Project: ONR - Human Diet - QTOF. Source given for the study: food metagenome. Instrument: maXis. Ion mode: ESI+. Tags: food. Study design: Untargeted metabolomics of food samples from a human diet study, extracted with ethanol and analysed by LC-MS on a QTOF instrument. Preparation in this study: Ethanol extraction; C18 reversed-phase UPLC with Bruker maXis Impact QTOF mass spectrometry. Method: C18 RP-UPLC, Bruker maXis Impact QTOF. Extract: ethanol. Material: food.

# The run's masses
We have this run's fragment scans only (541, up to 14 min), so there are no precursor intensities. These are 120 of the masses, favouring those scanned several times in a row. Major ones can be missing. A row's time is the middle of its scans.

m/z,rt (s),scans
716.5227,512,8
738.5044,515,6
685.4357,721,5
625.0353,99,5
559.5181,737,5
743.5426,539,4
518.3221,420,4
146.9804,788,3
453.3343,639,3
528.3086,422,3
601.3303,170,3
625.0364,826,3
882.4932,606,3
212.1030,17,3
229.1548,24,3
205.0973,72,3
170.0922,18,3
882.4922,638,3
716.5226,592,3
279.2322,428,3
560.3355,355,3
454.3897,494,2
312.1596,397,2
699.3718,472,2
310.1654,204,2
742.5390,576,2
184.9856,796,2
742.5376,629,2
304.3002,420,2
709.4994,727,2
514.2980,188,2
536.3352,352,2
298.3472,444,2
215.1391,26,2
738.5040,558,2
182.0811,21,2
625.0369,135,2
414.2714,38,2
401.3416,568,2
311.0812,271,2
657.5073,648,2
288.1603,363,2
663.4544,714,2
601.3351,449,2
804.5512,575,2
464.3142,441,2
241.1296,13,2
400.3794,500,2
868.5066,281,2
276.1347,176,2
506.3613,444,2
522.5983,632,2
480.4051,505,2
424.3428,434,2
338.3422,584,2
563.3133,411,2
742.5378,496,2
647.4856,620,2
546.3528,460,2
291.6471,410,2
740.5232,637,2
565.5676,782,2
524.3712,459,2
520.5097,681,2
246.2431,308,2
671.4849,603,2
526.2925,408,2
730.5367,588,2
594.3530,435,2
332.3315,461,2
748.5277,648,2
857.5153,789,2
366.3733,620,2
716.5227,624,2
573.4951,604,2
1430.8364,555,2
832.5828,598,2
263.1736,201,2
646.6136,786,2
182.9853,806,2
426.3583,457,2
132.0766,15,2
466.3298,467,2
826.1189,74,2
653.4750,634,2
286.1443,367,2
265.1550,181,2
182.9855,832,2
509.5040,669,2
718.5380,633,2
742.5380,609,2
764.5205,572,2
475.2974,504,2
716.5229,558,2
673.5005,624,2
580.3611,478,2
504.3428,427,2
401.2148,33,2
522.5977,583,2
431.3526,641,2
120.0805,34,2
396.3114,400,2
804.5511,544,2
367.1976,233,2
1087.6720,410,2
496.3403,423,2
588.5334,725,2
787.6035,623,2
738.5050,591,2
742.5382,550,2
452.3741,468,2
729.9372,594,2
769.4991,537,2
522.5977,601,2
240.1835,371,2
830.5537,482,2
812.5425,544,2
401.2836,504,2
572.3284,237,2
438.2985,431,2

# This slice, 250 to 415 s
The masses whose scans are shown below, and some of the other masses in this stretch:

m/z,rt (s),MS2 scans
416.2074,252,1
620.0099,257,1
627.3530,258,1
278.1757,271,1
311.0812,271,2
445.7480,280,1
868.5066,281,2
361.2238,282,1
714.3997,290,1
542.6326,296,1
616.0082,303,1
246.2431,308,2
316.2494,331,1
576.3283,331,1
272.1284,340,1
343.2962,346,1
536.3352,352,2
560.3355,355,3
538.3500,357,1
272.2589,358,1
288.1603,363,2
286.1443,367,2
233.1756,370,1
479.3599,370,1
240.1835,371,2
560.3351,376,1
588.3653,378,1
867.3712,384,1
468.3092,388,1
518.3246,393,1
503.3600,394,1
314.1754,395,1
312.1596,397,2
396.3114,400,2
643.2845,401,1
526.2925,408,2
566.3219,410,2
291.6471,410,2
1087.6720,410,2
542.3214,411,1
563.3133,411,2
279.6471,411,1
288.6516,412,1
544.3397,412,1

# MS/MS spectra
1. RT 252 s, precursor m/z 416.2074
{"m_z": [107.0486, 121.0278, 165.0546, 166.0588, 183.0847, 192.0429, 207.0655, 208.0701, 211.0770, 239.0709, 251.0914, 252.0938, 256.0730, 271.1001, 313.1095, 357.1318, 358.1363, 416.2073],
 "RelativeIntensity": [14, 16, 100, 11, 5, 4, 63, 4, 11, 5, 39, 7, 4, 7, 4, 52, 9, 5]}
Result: Ion formula probably C23H30NO6+.
Peaks: 107.0486 C7H7O+; 121.0278 C7H5O2+; 165.0546 C9H9O3+; 207.0655 C11H11O4+; 239.0709 C15H11O3+ (C8H19NO3 lost); 251.0914 C13H15O5+ (C10H15NO lost); 416.2073 precursor

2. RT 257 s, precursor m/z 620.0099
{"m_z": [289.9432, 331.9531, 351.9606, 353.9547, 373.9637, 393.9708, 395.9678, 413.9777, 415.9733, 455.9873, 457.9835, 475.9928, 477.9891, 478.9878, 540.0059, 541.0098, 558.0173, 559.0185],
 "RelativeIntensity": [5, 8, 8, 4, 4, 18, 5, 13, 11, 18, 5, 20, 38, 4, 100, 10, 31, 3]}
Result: Reads as inorganic or metal-containing ion.

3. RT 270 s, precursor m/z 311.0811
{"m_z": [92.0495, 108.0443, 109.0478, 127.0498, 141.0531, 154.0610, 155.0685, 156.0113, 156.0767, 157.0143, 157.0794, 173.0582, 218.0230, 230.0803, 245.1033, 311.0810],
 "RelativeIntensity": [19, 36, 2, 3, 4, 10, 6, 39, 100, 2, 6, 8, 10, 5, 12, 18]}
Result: [M+H]+ of C12H14N4O4S, probably Sulfadimethoxine, COc1cc(NS(=O)(=O)c2ccc(N)cc2)nc(OC)n1.
Structure candidates for C12H14N4O4S [M+H]+, most likely first: Sulfadimethoxine, COc1cc(NS(=O)(=O)c2ccc(N)cc2)nc(OC)n1 (0.79); sulphamoprine, COc1cc(OC)nc(NS(=O)(=O)c2ccc(N)cc2)n1 (0.09); Sulfadoxine, COc1ncnc(NS(=O)(=O)c2ccc(N)cc2)c1OC (0.05); other (0.07)
Peaks: 92.0495 C6H6N+ (piece *c1ccc(N)cc1); 108.0443 C6H6NO+; 154.0610 C6H8N3O2+ (piece *Nc1cc(OC)nc(OC)n1); 156.0113 C6H6NO2S+ (piece *S(=O)(=O)c1ccc(N)cc1); 156.0767 C6H10N3O2+ (piece *Nc1cc(OC)nc(OC)n1); 218.0230 C6H8N3O4S+ (piece *S(=O)(=O)Nc1cc(OC)nc(OC)n1); 245.1033 C12H13N4O2+ (H2O2S lost); 311.0810 precursor

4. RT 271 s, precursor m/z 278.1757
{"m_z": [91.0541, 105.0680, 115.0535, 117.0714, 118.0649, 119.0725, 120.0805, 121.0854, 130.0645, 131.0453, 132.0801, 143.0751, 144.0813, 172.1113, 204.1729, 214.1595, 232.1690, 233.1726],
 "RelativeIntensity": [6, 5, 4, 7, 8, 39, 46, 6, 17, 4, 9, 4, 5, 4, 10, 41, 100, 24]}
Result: C16H24NO3+; most likely C16H23NO3 as [M+H]+. No structure assigned.
Structure candidates for C16H23NO3 [M+H]+, most likely first: CCCCCC(=O)CNC(Cc1ccccc1)C(=O)O (in silico) (0.18); other (0.82)
Peaks: 91.0541 C7H7+ (C9H17NO3 lost); 118.0649 C8H8N+ (C8H16O3 lost); 119.0725 C8H9N+•; 120.0805 C8H10N+ (C8H14O3 lost); 130.0645 C9H8N+ (C7H16O3 lost); 132.0801 C9H10N+ (C7H14O3 lost); 144.0813 C10H10N+ (C6H14O3 lost); 214.1595 C15H20N+ (CH2O2 + H2O lost); 232.1690 C15H22NO+ (CH2O2 lost)

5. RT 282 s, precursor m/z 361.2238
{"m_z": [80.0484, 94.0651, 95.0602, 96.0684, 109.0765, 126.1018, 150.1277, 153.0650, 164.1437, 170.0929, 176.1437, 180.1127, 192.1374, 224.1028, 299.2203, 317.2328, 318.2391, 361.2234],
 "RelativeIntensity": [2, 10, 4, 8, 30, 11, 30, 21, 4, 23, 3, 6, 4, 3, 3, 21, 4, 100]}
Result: Losses from the precursor: CO2 to 317.2328. Candidate ion formulas, none certain: C19H29N4O3+ 0.59. Top candidate: [M+H]+ of C19H28N4O3. Assuming C19H29N4O3+: assigned ions: 317.2328 C18H29N4O+, 224.1028 C10H14N3O3+, 180.1127 C9H14N3O+, 176.1437 C12H18N+, 170.0929 C7H12N3O2+, 164.1437 C11H18N+, 153.0650 C7H9N2O2+, 150.1277 C10H16N+, 126.1018 C6H12N3+, 109.0765 C6H9N2+, 95.0602 C5H7N2+, 94.0651 C6H8N+.

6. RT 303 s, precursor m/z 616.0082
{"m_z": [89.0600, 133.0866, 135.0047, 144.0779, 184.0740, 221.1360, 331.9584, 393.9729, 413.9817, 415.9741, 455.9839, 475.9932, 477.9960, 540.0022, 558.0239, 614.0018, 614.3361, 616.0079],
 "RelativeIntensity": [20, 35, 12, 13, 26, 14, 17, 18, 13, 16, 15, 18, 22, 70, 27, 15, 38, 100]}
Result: By mass alone: 89.0600 C4H9O2+. Possible markers: 89.0600 (polyethylene glycol unit).

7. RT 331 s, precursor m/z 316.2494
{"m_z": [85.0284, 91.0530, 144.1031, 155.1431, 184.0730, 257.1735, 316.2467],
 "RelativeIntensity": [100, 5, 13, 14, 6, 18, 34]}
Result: acylcarnitine; CAR 10:0; C17H33NO4; [M+H]+. Branching and the place of the chain on the backbone are not determined.
Peaks: 85.0284 C4H5O2+; 155.1431 C10H19O+ (C7H15NO3 lost); 316.2467 precursor

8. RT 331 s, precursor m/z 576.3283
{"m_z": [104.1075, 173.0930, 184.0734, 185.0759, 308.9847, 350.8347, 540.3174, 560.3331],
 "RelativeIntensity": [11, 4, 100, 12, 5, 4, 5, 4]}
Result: The ion is C26H52NNaO9P+. Likely class: Glycerophospholipids. Another ion of the same compound would help confirm this.
Peaks: 104.1075 C5H14NO+

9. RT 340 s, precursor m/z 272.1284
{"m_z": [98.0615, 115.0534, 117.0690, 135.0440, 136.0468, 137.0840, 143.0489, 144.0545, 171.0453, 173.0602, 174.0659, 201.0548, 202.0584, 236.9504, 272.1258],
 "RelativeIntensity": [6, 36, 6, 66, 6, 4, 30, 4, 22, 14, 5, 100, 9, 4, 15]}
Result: Putatively Piperyline (C16H17NO3, [M+H]+): C1CCN(C(=O)C=CC=Cc2ccc3c(c2)OCO3)C1.
Peaks: 115.0534 C9H7+ (C7H11NO3 lost); 117.0690 C9H9+ (C7H9NO3 lost); 135.0440 C8H7O2+ (C8H11NO lost); 143.0489 C10H7O+ (C6H11NO2 lost); 173.0602 C11H9O2+ (piece *C=CC=Cc1ccc2c(c1)OCO2); 201.0548 C12H9O3+ (piece *C(=O)C=CC=Cc1ccc2c(c1)OCO2); 272.1258 precursor

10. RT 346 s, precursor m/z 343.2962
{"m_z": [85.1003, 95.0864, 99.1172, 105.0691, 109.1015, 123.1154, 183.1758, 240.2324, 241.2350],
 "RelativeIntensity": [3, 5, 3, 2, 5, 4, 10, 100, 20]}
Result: The ion is C19H39N2O3+.
Peaks: 95.0864 C7H11+; 109.1015 C8H13+; 240.2324 C15H30NO+ (C4H9NO2 lost)

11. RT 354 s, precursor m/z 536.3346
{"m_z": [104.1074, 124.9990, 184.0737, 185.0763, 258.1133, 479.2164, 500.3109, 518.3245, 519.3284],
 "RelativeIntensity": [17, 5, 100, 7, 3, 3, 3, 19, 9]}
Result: C26H51NO8P+; most likely C26H50NO8P as [M+H]+. No structure assigned.
Peaks: 104.1074 C5H14NO+; 124.9990 C2H6O4P+; 518.3245 C26H49NO7P+ (H2O lost)

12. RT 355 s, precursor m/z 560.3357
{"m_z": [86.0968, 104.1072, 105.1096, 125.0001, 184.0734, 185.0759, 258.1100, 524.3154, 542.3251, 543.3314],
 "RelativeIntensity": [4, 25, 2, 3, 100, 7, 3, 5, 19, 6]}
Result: C28H51NO8P+; most likely C28H50NO8P as [M+H]+. No structure assigned.
Peaks: 104.1072 C5H14NO+; 524.3154 C28H47NO6P+ (2 H2O lost); 542.3251 C28H49NO7P+ (H2O lost)

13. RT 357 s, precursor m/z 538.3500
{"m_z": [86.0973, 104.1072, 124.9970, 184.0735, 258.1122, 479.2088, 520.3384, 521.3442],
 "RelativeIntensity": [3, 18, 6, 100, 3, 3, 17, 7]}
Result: Likely the lipid LPC 18:1;O (C26H52NO8P, [M+H]+).
Peaks: 104.1072 C5H14NO+; 520.3384 C26H51NO7P+ (H2O lost)

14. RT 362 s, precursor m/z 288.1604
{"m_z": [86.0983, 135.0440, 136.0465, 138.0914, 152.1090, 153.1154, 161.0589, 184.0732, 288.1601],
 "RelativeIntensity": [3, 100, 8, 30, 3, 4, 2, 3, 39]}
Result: C17H21NO3, seen as [M+H]+. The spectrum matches Piperanine, O=C(C=CCCc1ccc2c(c1)OCO2)N1CCCCC1 (MSI level 2).
Peaks: 135.0440 C8H7O2+ methylenedioxybenzyl or methoxybenzoyl; 138.0914 C8H12NO+ (piece *C=CC(=O)N1CCCCC1); 161.0589 C10H9O2+ (C7H13NO lost); 288.1601 precursor

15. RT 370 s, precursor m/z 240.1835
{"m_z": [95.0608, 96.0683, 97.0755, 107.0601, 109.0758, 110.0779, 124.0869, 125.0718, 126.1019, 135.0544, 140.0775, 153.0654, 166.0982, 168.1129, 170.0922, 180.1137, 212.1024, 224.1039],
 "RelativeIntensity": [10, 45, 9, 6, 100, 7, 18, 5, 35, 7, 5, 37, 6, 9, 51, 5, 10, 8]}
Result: By mass alone: 168.1129 C8H14N3O+, 124.0869 C6H10N3+, 109.0758 C6H9N2+, 107.0601 C6H7N2+, 95.0608 C5H7N2+.

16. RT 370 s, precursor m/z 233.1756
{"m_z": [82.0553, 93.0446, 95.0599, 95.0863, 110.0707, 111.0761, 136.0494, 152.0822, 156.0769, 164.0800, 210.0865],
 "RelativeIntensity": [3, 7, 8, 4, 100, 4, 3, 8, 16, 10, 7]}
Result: By mass alone: 110.0707 C5H8N3+, 95.0599 C5H7N2+, 93.0446 C5H5N2+. Possible markers: 110.0707 (histidine immonium).

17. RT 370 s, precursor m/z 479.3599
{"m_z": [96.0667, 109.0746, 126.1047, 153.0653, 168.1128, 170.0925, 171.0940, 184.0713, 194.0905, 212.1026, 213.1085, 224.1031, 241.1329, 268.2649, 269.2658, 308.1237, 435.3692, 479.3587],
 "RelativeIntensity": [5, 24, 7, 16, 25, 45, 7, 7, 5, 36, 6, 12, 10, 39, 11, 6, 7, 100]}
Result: Likely CCCCCCCCCCCCCCCC(=O)NCCC(=O)NC(Cc1cncn1C)C(=O)O or a close isomer (C26H46N4O4, [M+H]+).
Peaks: 153.0653 C7H9N2O2+; 168.1128 C8H14N3O+; 170.0925 C7H12N3O2+; 212.1026 C9H14N3O3+; 224.1031 C10H14N3O3+; 241.1329 C15H17N2O+; 435.3692 C25H47N4O2+ (CO2 lost); 479.3587 precursor

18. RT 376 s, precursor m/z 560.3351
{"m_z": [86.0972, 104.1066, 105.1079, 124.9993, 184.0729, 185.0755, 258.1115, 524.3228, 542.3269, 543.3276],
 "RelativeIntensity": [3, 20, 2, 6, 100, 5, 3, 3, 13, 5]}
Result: C28H51NO8P+; most likely C28H50NO8P as [M+H]+. No structure assigned.
Peaks: 104.1066 C5H14NO+; 124.9993 C2H6O4P+

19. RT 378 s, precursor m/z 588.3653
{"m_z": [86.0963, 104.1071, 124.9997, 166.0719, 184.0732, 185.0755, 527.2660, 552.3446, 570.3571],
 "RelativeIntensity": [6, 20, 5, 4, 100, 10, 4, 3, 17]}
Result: Lipid PC 22:3 (C30H54NO8P, [M+H]+); chains and positions are not fixed.
Peaks: 86.0963 C5H12N+; 104.1071 C5H14NO+; 124.9997 C2H6O4P+; 570.3571 C30H53NO7P+ (H2O lost)

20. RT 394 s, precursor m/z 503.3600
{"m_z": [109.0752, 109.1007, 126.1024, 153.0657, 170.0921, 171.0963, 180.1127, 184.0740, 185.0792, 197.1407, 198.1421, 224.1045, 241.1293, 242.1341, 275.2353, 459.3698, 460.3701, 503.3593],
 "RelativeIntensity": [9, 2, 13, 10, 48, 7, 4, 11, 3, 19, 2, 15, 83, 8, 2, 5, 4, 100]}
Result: C28H47N4O4+; most likely C28H46N4O4 as [M+H]+. No structure assigned.
Structure candidates for C28H46N4O4 [M+H]+, most likely first: CCCCCC=CCC=CCCCCCCCC(=O)NCCC(=O)NC(Cc1cncn1C)C(=O)O (in silico) (0.22); other (0.78)
Peaks: 109.0752 C6H9N2+; 126.1024 C6H12N3+; 153.0657 C7H9N2O2+; 170.0921 C7H12N3O2+; 180.1127 C9H14N3O+; 224.1045 C12H16O4+•; 241.1293 C10H17N4O3+; 459.3698 C27H47N4O2+ (CO2 lost); 503.3593 precursor

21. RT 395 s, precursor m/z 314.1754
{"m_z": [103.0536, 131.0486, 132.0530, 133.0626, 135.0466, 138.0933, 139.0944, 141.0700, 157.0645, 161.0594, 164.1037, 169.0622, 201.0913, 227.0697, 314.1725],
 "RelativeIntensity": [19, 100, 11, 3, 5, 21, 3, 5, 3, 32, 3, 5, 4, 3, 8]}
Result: The ion is C19H24NO3+.
Peaks: 103.0536 C8H7+; 131.0486 C9H7O+ (C10H17NO2 lost); 141.0700 C11H9+ (C8H15NO3 lost); 161.0594 C10H9O2+ (C9H15NO lost); 201.0913 C13H13O2+ (C6H11NO lost); 314.1725 precursor

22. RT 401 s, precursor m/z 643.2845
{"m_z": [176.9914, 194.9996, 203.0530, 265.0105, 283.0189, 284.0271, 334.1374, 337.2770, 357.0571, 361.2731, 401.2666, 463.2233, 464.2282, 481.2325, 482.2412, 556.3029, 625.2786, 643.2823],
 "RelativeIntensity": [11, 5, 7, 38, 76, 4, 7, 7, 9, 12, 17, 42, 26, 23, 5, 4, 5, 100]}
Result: Tentatively the lipid LPI 20:4 (C29H49O12P, [M+Na]+).
Peaks: 176.9914 C3H7NaO5P+; 203.0530 C6H12NaO6+; 283.0189 C6H13NaO9P+; 361.2731 C23H37O3+; 463.2233 C23H37NaO6P+ (C6H12O6 lost); 464.2282 C23H38NaO6P+•; 481.2325 C23H39NaO7P+ (C6H10O5 lost); 643.2823 precursor

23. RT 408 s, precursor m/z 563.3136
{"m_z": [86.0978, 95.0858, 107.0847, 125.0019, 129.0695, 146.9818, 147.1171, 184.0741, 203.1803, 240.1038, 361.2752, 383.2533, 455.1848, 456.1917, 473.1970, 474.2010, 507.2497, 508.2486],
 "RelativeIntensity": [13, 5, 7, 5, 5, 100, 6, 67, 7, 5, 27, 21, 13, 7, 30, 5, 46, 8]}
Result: Losses from the precursor: C4H8 to 507.2497. By mass alone: 147.1171 C11H15+, 95.0858 C7H11+.

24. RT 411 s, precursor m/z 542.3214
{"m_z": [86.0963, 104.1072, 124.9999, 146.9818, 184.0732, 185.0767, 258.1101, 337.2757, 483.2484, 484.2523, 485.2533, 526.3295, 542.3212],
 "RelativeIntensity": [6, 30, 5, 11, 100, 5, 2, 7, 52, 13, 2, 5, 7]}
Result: Ion formula probably C26H50NNaO7P+.
Peaks: 86.0963 C5H12N+; 104.1072 C5H14NO+; 146.9818 C2H5NaO4P+; 483.2484 C23H41NaO7P+ (C3H9N lost); 542.3212 precursor

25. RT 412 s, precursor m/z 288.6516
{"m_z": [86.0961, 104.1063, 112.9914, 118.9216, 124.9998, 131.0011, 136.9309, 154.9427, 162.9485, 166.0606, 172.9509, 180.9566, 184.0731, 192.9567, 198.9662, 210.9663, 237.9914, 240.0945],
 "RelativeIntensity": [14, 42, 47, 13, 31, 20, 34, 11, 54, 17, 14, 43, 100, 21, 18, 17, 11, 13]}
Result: By mass alone: 86.0961 C5H12N+.

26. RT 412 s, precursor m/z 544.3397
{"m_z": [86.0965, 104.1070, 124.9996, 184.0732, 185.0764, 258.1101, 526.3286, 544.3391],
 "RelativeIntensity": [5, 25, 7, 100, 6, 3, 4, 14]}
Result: Fragments are those of a lysophosphatidylcholine. Mass fits LPC 20:4, C28H50NO7P, as [M+H]+.
Peaks: 86.0965 C5H12N+; 104.1070 C5H14NO+; 124.9996 C2H6O4P+; 544.3391 precursor

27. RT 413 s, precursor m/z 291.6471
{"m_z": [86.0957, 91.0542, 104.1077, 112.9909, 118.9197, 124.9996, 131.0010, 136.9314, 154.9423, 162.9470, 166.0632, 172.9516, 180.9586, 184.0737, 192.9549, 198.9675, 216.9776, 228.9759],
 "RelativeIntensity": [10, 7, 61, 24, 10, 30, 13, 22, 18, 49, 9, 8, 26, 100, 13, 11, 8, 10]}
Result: By mass alone: 91.0542 C7H7+.

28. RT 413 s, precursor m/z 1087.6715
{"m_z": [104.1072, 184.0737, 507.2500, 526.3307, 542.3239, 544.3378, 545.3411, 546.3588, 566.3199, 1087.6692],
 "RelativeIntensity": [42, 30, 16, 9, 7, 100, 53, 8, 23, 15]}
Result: Comes out with scan 26, and the two masses fit one molecule, C28H50NO7P, as [M+H]+ there and [2M+H]+ here. So this ion is probably C56H101N2O14P2+.

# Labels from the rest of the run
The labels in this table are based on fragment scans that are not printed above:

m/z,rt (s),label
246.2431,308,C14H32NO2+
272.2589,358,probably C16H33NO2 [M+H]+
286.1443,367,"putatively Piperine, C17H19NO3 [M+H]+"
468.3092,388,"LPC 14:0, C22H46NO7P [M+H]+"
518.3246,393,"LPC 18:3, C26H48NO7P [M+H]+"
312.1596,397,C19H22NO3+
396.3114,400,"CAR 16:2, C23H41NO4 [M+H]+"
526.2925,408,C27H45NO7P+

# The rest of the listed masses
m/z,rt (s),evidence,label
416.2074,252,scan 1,tentatively C23H30NO6+
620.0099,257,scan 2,probably an inorganic or metal-containing ion
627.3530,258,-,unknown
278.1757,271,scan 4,probably C16H23NO3 [M+H]+
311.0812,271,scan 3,"likely Sulfadimethoxine, C12H14N4O4S [M+H]+, often an added standard"
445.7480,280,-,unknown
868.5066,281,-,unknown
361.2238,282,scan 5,unknown
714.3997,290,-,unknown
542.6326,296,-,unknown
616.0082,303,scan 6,unknown
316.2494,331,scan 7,"CAR 10:0, C17H33NO4 [M+H]+"
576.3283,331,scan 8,probably C26H52NNaO9P+
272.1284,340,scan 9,"putatively Piperyline, C16H17NO3 [M+H]+"
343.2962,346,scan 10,C19H39N2O3+
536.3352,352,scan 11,probably C26H50NO8P [M+H]+
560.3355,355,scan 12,probably C28H50NO8P [M+H]+
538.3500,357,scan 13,"likely LPC 18:1;O, C26H52NO8P [M+H]+"
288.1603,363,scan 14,"putatively Piperanine, C17H21NO3 [M+H]+"
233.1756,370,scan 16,unknown
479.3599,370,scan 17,"likely CCCCCCCCCCCCCCCC(=O)NCCC(=O)NC(Cc1cncn1C)C(=O)O or an isomer, C26H46N4O4 [M+H]+"
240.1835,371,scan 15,unknown
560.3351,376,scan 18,probably C28H50NO8P [M+H]+
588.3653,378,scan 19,"PC 22:3, C30H54NO8P [M+H]+"
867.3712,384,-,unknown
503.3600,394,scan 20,probably C28H46N4O4 [M+H]+
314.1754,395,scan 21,C19H24NO3+
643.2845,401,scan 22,"tentatively LPI 20:4, C29H49O12P [M+Na]+"
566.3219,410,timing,probably [M+Na]+ of the molecule that gives 544.3397 (LPC 20:4)
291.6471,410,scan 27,unknown
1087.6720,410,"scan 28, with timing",probably [2M+H]+ of the molecule that gives 544.3397 (LPC 20:4)
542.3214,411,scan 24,tentatively C26H50NNaO7P+
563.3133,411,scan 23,unknown
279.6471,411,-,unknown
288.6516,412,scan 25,unknown
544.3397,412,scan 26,"LPC 20:4, C28H50NO7P [M+H]+"

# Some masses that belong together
- At 412 s, 3 masses probably come from one molecule, LPC 20:4 (C28H50NO7P): 544.3397 [M+H]+, 566.3219 [M+Na]+ and 1087.6720 [2M+H]+.